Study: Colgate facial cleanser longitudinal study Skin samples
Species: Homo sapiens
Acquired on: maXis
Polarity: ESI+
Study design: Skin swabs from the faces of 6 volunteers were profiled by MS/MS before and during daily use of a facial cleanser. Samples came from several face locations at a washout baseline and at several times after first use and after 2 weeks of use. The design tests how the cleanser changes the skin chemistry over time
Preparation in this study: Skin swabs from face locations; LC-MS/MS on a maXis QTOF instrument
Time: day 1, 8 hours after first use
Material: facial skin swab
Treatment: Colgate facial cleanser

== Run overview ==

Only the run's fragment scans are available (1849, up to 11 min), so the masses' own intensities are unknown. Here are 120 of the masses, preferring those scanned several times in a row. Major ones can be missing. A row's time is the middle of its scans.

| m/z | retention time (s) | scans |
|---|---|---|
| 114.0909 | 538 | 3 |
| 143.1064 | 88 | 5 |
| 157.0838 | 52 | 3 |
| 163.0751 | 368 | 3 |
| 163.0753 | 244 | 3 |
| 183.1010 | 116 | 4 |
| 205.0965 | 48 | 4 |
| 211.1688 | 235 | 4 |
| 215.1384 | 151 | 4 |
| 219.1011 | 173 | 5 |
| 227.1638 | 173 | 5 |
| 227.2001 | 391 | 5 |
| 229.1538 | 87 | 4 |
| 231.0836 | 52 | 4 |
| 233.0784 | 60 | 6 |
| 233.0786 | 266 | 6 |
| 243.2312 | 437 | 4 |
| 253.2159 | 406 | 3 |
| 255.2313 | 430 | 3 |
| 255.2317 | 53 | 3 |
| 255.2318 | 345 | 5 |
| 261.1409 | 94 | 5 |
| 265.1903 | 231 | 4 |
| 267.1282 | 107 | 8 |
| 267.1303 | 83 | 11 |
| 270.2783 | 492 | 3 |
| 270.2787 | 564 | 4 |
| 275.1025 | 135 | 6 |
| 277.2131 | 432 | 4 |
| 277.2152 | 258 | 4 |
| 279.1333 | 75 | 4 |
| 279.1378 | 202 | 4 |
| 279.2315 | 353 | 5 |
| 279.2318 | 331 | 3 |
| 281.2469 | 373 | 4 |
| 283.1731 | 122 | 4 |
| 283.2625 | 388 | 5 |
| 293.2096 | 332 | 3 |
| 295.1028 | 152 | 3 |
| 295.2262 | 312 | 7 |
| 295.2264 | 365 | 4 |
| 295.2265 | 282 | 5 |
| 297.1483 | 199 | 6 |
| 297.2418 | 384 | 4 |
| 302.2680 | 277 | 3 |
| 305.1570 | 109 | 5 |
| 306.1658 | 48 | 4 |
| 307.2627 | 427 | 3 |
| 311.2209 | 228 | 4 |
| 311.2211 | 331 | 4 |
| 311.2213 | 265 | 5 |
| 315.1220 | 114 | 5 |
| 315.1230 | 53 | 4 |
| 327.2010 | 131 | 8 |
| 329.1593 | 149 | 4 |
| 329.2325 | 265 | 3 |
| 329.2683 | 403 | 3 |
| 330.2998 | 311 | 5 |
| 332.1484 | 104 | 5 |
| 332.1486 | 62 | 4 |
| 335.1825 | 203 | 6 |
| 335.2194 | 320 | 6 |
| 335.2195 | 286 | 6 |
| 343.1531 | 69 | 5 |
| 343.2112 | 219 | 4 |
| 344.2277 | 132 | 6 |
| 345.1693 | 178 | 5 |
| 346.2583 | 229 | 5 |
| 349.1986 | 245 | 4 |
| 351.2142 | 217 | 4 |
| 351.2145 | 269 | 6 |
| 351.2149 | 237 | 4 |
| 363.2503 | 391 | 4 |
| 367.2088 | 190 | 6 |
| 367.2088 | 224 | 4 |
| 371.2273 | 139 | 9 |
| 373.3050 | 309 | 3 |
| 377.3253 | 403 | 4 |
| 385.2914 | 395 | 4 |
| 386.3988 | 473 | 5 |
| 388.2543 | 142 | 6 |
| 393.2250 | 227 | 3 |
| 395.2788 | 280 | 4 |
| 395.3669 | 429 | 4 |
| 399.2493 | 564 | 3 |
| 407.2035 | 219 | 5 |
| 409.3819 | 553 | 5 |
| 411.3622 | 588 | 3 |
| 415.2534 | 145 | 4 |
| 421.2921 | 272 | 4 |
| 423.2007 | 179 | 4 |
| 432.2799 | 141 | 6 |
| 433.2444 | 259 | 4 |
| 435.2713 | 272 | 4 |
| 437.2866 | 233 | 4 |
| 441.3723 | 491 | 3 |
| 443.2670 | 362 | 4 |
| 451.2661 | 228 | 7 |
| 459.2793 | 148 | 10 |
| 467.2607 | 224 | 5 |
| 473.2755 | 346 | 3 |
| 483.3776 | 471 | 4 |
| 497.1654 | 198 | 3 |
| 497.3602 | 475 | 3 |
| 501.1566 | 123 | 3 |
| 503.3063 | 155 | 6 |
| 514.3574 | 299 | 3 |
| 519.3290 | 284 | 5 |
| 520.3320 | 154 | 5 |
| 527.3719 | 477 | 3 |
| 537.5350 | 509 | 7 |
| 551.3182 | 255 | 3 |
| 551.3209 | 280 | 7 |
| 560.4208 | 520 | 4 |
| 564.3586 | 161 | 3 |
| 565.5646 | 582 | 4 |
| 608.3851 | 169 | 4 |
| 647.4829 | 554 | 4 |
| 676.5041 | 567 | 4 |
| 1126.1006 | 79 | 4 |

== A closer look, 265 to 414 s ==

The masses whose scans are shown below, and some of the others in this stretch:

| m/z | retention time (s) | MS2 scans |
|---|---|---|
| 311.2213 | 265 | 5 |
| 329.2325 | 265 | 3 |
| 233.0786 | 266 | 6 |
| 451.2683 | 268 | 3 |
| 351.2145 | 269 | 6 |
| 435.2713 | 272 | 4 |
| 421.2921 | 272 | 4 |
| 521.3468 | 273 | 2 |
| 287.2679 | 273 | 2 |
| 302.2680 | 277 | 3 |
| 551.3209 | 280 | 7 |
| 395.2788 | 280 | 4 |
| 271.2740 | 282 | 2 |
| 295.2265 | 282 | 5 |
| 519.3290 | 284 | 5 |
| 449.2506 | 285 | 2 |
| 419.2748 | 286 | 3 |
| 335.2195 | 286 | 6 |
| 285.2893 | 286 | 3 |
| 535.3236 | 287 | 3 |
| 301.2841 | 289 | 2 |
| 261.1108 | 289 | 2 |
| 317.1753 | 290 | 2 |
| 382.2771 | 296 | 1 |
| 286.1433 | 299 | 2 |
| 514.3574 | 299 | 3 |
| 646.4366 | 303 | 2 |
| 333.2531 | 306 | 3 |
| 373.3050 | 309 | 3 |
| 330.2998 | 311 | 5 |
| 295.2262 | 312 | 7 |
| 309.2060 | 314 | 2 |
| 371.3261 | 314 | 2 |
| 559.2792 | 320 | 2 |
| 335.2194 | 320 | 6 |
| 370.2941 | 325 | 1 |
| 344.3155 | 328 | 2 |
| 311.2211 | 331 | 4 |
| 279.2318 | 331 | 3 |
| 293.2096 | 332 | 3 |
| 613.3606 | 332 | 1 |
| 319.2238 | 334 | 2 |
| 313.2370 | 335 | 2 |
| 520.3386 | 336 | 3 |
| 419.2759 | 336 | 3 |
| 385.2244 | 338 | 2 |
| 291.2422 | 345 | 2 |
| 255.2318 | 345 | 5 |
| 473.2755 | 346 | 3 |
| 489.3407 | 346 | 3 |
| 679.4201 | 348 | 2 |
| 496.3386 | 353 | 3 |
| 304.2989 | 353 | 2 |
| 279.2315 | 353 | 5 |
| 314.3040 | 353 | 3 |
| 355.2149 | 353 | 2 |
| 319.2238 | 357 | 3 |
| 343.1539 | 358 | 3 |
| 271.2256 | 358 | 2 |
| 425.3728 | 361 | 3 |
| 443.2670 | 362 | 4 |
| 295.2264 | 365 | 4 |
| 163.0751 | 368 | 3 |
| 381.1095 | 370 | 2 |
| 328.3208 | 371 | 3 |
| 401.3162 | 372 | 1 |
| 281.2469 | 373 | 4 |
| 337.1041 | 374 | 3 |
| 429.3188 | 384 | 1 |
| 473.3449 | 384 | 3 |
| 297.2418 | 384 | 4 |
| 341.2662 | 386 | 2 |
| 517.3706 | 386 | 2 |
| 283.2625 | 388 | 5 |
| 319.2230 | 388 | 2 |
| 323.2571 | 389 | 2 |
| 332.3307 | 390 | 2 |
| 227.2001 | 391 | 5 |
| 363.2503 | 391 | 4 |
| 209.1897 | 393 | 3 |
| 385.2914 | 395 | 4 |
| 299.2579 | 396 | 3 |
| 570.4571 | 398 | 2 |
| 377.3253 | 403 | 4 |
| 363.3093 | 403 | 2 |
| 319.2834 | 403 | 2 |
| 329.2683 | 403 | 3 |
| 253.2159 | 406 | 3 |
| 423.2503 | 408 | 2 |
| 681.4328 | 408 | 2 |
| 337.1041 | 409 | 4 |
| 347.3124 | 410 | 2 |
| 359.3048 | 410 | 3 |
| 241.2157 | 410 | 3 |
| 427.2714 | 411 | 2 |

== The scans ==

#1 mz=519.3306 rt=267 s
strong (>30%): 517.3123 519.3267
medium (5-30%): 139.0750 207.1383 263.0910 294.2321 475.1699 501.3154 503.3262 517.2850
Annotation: Tentative composition C30H47O7+.

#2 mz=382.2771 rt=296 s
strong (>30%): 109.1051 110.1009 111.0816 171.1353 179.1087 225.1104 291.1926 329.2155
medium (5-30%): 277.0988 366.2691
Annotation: Tentative composition C18H40NO7+. A better scan would help confirm this. Much of the strong signal is not assigned to this ion.

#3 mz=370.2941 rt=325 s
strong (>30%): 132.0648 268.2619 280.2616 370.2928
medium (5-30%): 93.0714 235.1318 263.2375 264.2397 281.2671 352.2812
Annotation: Ion formula C21H40NO4+; adduct and structure open.
Fragment ions:
- 132.0648 C5H10NO3+
- 263.2375 C18H31O+
- 268.2619 C17H34NO+
- 280.2616 C18H34NO+
- 352.2812 C21H38NO3+
- 370.2928 C21H40NO4+ precursor

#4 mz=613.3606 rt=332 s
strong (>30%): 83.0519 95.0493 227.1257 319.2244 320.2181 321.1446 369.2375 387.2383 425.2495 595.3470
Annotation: Best formula C39H46F2N2O2 as [M+H]+; not identified further.
Fragment ions:
- 227.1257 C13H17F2O+
- 319.2244 C21H29F2+
- 320.2181 C20H28F2N+
- 321.1446 C22H19F2+
- 369.2375 C25H31F2+
- 425.2495 C30H33O2+
- 595.3470 C39H45F2N2O+

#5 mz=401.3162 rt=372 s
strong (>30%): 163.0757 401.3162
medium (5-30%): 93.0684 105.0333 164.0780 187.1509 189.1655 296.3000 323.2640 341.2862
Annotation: Candidate ion formulas, none certain: C25H41N2O2+, score 0.25.

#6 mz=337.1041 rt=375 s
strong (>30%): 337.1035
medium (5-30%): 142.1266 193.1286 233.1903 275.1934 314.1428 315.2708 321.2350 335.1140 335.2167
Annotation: Tentative composition C18H18NaO5+. This ion alone may not settle the call.

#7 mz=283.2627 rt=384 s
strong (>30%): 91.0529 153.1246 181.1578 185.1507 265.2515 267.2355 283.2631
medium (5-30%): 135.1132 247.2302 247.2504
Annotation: Ion C18H35O2+, likely [M+H]+ of C18H34O2; structure open. Much of the strong signal is not assigned to this ion.

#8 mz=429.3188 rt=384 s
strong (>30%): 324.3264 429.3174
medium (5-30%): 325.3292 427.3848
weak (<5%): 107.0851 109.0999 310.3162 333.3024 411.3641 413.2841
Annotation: Tentative composition C22H46NaO6+. This ion alone may not settle the call.

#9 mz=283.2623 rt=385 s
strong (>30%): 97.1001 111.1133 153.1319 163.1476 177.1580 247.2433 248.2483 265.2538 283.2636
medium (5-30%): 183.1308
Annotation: Ion formula C18H35O2+; adduct and structure open.

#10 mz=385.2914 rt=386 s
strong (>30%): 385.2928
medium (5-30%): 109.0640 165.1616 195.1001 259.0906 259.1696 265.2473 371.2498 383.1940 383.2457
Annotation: Ion formula C20H42NaO5+; adduct and structure open. This ion alone may not settle the call.

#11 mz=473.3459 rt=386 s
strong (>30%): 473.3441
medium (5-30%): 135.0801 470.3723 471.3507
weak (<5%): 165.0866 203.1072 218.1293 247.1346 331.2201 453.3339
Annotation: Tentative composition C26H49O7+. A better scan would help confirm this.

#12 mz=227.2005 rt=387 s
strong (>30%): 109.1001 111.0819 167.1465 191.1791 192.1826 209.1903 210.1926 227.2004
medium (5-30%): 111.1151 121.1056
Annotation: Ion C14H27O2+, likely [M+H]+ of C14H26O2; structure open.

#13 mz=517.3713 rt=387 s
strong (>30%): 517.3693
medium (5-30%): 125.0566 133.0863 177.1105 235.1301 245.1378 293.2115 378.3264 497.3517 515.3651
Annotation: Ion formula C26H54NaO8+; adduct and structure open. This ion alone may not settle the call.

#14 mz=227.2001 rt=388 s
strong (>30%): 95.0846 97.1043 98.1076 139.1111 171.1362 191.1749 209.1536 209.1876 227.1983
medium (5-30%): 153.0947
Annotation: Ion C14H27O2+, likely [M+H]+ of C14H26O2; structure open.

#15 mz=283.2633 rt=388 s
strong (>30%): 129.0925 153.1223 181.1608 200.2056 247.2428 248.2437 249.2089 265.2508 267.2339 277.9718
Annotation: Ion formula C18H35O2+; adduct and structure open. Much of the strong signal is not assigned to this ion.

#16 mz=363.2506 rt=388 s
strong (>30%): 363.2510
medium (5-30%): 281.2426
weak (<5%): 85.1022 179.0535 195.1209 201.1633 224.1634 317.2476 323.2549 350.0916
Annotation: Tentative composition C20H36NaO4+. A better scan would help confirm this.

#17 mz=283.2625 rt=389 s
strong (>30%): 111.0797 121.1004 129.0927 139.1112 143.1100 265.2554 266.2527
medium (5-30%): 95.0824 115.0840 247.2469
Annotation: Ion C18H35O2+, likely [M+H]+ of C18H34O2; structure open.

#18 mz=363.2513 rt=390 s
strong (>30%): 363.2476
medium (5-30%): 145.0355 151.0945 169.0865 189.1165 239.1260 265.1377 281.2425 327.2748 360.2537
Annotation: Tentative composition C20H36NaO4+. A better scan would help confirm this.

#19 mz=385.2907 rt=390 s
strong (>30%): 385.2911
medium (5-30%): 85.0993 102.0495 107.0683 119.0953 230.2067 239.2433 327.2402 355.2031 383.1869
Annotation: Ion formula C20H42NaO5+; adduct and structure open. This ion alone may not settle the call.

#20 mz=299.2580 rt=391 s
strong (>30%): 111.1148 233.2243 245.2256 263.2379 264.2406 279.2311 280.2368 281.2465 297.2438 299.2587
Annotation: Ion formula C18H35O3+; adduct and structure open. A better scan would help confirm this.

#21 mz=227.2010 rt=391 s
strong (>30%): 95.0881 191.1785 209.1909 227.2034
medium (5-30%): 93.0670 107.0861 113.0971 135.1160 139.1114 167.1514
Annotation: Neutral losses: H2O to 209.1909. Small ions: 113.0971 C7H13O+.

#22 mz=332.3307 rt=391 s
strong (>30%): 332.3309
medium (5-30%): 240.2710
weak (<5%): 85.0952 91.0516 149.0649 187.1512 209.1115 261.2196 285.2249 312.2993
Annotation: Ion formula C23H42N+; adduct and structure open.

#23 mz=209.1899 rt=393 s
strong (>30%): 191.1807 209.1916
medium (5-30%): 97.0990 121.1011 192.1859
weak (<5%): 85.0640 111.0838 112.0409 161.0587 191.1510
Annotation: Appears at about the same time as scan 12, and the two masses fit one molecule, C14H26O2, as [M+H]+ there and [M+H-H2O]+ here. So this ion is probably C14H25O+.

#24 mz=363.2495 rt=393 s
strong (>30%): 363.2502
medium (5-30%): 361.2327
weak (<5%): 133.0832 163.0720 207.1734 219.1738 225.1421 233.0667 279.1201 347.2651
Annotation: Tentative composition C20H36NaO4+. A better scan would help confirm this.

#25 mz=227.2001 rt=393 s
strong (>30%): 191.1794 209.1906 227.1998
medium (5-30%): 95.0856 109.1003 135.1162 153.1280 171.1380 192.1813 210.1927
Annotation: Tentatively delta-Tetradecalactone, CCCCCCCCCC1CCCC(=O)O1 or a related isomer (C14H26O2, [M+H]+). Class: Lactones.
Chance of each structure for C14H26O2 [M+H]+:
- delta-Tetradecalactone, CCCCCCCCCC1CCCC(=O)O1 (36%)
- gamma-Tetradecalactone, CCCCCCCCCCC1CCC(=O)O1 (7%)
- 8-heptyloxocan-2-one, CCCCCCCC1CCCCCC(=O)O1 (4%)
- not listed (53%)
Fragment ions:
- 95.0856 C7H11+
- 109.1003 C8H13+
- 153.1280 C10H17O+
- 171.1380 C10H19O2+
- 191.1794 C14H23+
- 209.1906 C14H25O+
- 227.1998 C14H27O2+ precursor

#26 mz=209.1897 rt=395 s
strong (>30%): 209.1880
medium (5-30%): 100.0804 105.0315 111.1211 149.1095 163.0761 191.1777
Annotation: Comes out with scan 25, and together they fit one molecule, C14H26O2, as [M+H]+ there and [M+H-H2O]+ here. So this ion is probably C14H25O+.

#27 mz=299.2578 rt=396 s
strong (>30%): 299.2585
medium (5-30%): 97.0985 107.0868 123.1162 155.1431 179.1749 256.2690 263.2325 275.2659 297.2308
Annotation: Ion C18H35O3+, likely [M+H]+ of C18H34O3; structure open.

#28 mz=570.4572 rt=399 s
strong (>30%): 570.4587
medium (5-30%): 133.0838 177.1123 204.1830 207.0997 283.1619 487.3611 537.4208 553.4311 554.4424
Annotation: Ion formula C29H64NO9+; adduct and structure open. A better scan would help confirm this.

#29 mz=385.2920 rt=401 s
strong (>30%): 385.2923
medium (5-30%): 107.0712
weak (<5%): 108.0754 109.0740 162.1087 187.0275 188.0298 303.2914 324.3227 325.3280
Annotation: Tentatively 3,6,9,12-Tetraoxatetracosan-1-ol, CCCCCCCCCCCCOCCOCCOCCOCCO or a related isomer (C20H42O5, [M+Na]+). This ion alone may not settle the call.
Fragment ions:
- 107.0712 C4H11O3+
- 303.2914 C18H39O3+
- 385.2923 C20H42NaO5+ precursor

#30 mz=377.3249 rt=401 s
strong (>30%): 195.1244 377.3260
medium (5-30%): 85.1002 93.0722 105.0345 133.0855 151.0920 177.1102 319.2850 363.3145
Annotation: Ion C21H45O5+, likely [M+H]+ of C21H44O5; structure open.

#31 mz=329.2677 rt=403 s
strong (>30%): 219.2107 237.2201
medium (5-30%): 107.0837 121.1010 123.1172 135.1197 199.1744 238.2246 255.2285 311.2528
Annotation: Likely the lipid MG 16:1 (C19H36O4, [M+H]+).
Fragment ions:
- 121.1010 C9H13+
- 123.1172 C9H15+
- 219.2107 C16H27+
- 237.2201 C16H29O+

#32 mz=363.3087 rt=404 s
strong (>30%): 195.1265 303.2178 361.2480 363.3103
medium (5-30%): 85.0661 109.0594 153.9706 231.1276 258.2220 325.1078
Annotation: Ion formula C20H43O5+; adduct and structure open. A better scan would help confirm this. Much of the strong signal is not assigned to this ion.

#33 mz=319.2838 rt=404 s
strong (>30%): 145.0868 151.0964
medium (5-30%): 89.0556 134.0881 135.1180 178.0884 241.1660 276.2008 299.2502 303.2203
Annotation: Tentative composition C18H39O4+. A better scan would help confirm this.

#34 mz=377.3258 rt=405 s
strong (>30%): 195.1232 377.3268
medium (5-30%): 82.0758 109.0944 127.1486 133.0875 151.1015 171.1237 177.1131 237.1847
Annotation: Ion C21H45O5+, likely [M+H]+ of C21H44O5; structure open. Class: Organooxygen compounds.
Chance of each structure for C21H44O5 [M+H]+:
- 2-[2-[2-(2-tridecoxyethoxy)ethoxy]ethoxy]ethanol, CCCCCCCCCCCCCOCCOCCOCCOCCO (38%)
- 2-[2-[2-(2-tridecan-6-yloxyethoxy)ethoxy]ethoxy]ethanol, CCCCCCCC(CCCCC)OCCOCCOCCOCCO (8%)
- 2-[2-[2-(2-tridecan-7-yloxyethoxy)ethoxy]ethoxy]ethanol, CCCCCCC(CCCCCC)OCCOCCOCCOCCO (8%)
- 2-[2-[2-(2-tridecan-5-yloxyethoxy)ethoxy]ethoxy]ethanol, CCCCCCCCC(CCCC)OCCOCCOCCOCCO (6%)
- not listed (40%)
Fragment ions:
- 127.1486 C9H19+
- 195.1232 C8H19O5+
- 377.3268 C21H45O5+ precursor

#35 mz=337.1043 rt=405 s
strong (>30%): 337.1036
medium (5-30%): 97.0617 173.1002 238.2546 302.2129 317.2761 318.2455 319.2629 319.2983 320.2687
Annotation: Tentative composition C18H18NaO5+. This ion alone may not settle the call.

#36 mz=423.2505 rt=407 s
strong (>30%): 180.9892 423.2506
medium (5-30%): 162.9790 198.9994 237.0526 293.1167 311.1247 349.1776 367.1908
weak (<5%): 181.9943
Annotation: [M+H]+ of C20H39O7P, probably dibutyl 2-dibutoxyphosphorylbutanedioate, CCCCOC(=O)CC(C(=O)OCCCC)P(=O)(OCCCC)OCCCC.
Chance of each structure for C20H39O7P [M+H]+:
- dibutyl 2-dibutoxyphosphorylbutanedioate, CCCCOC(=O)CC(C(=O)OCCCC)P(=O)(OCCCC)OCCCC (76%)
- not listed (24%)
Fragment ions:
- 162.9790 C4H4O5P+
- 180.9892 C4H6O6P+
- 198.9994 C4H8O7P+
- 237.0526 C8H14O6P+
- 293.1167 C12H22O6P+
- 311.1247 C12H24O7P+
- 349.1776 C16H30O6P+
- 423.2506 C20H40O7P+ precursor

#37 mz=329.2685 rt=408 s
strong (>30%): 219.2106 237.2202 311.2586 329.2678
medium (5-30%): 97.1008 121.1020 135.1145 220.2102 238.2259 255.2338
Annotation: Likely the lipid MG 16:1 (C19H36O4, [M+H]+).
Fragment ions:
- 97.1008 C7H13+
- 121.1020 C9H13+
- 219.2106 C16H27+
- 237.2202 C16H29O+
- 311.2586 C19H35O3+
- 329.2678 C19H37O4+ precursor

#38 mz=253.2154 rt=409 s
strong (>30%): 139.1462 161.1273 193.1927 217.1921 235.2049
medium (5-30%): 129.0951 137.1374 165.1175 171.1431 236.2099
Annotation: Ion C16H29O2+, likely [M+H]+ of C16H28O2; structure open. Much of the strong signal is not assigned to this ion.

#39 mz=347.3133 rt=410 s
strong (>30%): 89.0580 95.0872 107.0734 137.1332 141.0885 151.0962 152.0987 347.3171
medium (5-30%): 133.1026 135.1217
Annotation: Ion formula C20H43O4+; adduct and structure open. A better scan would help confirm this. Much of the strong signal is not assigned to this ion.

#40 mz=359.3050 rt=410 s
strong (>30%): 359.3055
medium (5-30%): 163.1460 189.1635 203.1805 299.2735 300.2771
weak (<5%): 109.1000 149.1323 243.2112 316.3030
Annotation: Tentative composition C23H39N2O+.
Chance of each structure for C23H38N2O [M+H]+:
- CC(C)C1CCC2C3CC=C4CC(NC(N)=O)CCC4(C)C3CCC12C (in silico) (7%)
- C=C(CN(N)C=O)C1CCC2C3CCC4CC(C)CCC4C3CCC12C (5%)
- not listed (88%)
Fragment ions:
- 109.1000 C8H13+
- 149.1323 C11H17+
- 189.1635 C14H21+
- 203.1805 C15H23+
- 243.2112 C18H27+
- 299.2735 C22H35+
- 359.3055 C23H39N2O+ precursor

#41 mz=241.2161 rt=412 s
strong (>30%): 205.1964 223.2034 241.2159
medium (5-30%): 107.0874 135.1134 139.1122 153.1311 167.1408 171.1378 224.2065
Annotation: Ion formula C15H29O2+; adduct and structure open. A better scan would help confirm this.

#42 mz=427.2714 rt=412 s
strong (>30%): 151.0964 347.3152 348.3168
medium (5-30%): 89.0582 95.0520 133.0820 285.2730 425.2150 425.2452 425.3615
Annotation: Likely 2-[2-(2-tetradecoxyethoxy)ethoxy]ethyl hydrogen sulfate, CCCCCCCCCCCCCCOCCOCCOCCOS(=O)(=O)O or a close isomer (C20H42O7S, [M+H]+). Class: Organic sulfuric acids and derivatives.
Fragment ions:
- 151.0964 C6H15O4+
- 347.3152 C20H43O4+

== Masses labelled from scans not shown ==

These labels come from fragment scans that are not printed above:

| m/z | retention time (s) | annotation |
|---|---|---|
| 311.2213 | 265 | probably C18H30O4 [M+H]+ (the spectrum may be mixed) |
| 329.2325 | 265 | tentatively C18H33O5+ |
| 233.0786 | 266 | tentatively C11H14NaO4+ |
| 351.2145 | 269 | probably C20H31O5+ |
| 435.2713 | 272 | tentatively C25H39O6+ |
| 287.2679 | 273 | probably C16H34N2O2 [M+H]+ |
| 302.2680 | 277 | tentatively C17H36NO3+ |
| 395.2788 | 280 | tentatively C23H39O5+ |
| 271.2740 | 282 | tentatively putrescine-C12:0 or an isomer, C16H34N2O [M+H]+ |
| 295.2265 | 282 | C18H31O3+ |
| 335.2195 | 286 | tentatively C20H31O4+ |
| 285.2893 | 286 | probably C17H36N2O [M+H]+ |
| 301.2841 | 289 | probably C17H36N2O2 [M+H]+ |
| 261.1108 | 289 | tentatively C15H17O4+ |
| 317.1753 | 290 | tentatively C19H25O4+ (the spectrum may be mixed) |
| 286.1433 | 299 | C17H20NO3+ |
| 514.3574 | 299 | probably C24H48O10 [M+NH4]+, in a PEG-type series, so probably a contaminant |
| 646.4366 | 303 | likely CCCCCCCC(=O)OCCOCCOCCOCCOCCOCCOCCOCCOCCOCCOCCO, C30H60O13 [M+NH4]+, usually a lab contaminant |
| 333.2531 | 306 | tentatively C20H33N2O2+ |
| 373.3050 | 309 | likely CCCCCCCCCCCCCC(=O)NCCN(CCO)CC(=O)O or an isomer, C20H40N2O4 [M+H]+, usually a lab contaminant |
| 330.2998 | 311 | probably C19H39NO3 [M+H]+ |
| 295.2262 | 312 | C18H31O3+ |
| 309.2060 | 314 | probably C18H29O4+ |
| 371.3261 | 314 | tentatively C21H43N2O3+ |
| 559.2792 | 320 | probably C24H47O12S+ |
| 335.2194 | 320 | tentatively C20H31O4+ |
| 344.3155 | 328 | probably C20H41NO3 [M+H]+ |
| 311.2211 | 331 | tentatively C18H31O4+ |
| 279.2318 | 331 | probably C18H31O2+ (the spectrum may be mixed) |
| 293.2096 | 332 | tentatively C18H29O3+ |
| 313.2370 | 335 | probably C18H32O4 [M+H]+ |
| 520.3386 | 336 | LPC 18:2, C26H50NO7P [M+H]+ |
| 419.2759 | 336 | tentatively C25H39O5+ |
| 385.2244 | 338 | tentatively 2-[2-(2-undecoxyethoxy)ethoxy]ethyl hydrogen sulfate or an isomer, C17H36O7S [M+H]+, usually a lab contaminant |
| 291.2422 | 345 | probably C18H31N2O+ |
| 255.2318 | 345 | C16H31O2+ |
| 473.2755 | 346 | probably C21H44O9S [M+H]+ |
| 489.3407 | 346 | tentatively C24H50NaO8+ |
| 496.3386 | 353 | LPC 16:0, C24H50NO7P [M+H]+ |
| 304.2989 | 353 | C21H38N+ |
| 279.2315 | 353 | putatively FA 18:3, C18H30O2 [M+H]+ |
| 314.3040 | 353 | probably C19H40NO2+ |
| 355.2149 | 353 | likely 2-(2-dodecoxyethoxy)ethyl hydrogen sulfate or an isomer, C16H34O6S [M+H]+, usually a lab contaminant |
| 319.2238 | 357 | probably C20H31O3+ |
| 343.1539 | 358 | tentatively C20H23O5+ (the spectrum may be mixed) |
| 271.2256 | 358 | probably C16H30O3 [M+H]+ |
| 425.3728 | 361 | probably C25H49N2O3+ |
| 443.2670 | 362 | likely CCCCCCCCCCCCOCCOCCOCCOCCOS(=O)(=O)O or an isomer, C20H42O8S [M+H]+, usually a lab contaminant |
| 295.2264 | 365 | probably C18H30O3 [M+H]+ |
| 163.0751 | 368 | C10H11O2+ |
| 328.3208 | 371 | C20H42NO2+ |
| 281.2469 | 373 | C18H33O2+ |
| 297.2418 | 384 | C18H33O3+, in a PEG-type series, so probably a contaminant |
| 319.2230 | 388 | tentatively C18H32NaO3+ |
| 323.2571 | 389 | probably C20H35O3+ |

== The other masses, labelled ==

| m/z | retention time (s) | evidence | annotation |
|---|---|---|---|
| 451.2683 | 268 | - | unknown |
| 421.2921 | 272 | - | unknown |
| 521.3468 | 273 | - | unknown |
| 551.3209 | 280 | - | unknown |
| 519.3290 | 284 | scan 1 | tentatively C30H47O7+ |
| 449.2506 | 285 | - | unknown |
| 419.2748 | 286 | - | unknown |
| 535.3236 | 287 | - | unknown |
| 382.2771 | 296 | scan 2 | tentatively C18H40NO7+ (the spectrum may be mixed), in a PEG-type series, so probably a contaminant |
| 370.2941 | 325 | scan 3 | C21H40NO4+ |
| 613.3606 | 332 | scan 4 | probably C39H46F2N2O2 [M+H]+ |
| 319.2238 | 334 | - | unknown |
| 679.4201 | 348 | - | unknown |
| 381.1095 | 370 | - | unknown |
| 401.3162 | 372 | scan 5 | unknown |
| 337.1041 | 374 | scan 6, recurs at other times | tentatively C18H18NaO5+ (perhaps background, or a peak's tail) |
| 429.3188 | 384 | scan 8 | tentatively C22H46NaO6+, in a PEG-type series, so probably a contaminant |
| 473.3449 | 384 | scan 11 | tentatively C26H49O7+, in a PEG-type series, so probably a contaminant |
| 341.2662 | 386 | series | probably an ethoxylated polymer, in a series with steps of C2H4O |
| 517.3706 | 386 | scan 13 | probably C26H54NaO8+, in a PEG-type series, so probably a contaminant |
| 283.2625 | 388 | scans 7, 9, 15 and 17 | probably C18H34O2 [M+H]+ (the spectrum may be mixed) |
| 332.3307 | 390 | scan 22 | probably C23H42N+ |
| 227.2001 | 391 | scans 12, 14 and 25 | tentatively delta-Tetradecalactone or an isomer, C14H26O2 [M+H]+ |
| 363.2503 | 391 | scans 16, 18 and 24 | tentatively C20H36NaO4+ |
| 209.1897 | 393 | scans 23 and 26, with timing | probably [M+H-H2O]+ of the molecule that gives 227.2001 (tentatively delta-Tetradecalactone or an isomer) |
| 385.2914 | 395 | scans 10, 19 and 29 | tentatively 3,6,9,12-Tetraoxatetracosan-1-ol or an isomer, C20H42O5 [M+Na]+, usually a lab contaminant |
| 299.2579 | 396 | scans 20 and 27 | probably C18H34O3 [M+H]+ |
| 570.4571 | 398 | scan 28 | probably C29H64NO9+ |
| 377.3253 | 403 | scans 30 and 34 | probably C21H44O5 [M+H]+ |
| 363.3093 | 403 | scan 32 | probably C20H43O5+ (the spectrum may be mixed) |
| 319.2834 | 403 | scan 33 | tentatively C18H39O4+ |
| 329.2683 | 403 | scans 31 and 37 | likely MG 16:1, C19H36O4 [M+H]+ |
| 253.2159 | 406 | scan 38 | probably C16H28O2 [M+H]+ (the spectrum may be mixed) |
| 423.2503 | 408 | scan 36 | likely dibutyl 2-dibutoxyphosphorylbutanedioate, C20H39O7P [M+H]+, usually a lab contaminant |
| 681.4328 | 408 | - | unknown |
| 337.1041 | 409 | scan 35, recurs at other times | tentatively C18H18NaO5+ (perhaps background, or a peak's tail) |
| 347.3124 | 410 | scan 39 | probably C20H43O4+ (the spectrum may be mixed) |
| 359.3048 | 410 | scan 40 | tentatively C23H39N2O+ |
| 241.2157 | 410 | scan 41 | probably C15H29O2+ |
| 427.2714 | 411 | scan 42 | likely 2-[2-(2-tetradecoxyethoxy)ethoxy]ethyl hydrogen sulfate or an isomer, C20H42O7S [M+H]+, usually a lab contaminant |

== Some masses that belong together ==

- At 391 s, 2 masses probably come from one molecule, tentatively delta-Tetradecalactone or an isomer (C14H26O2): 227.2001 [M+H]+ and 209.1897 [M+H-H2O]+.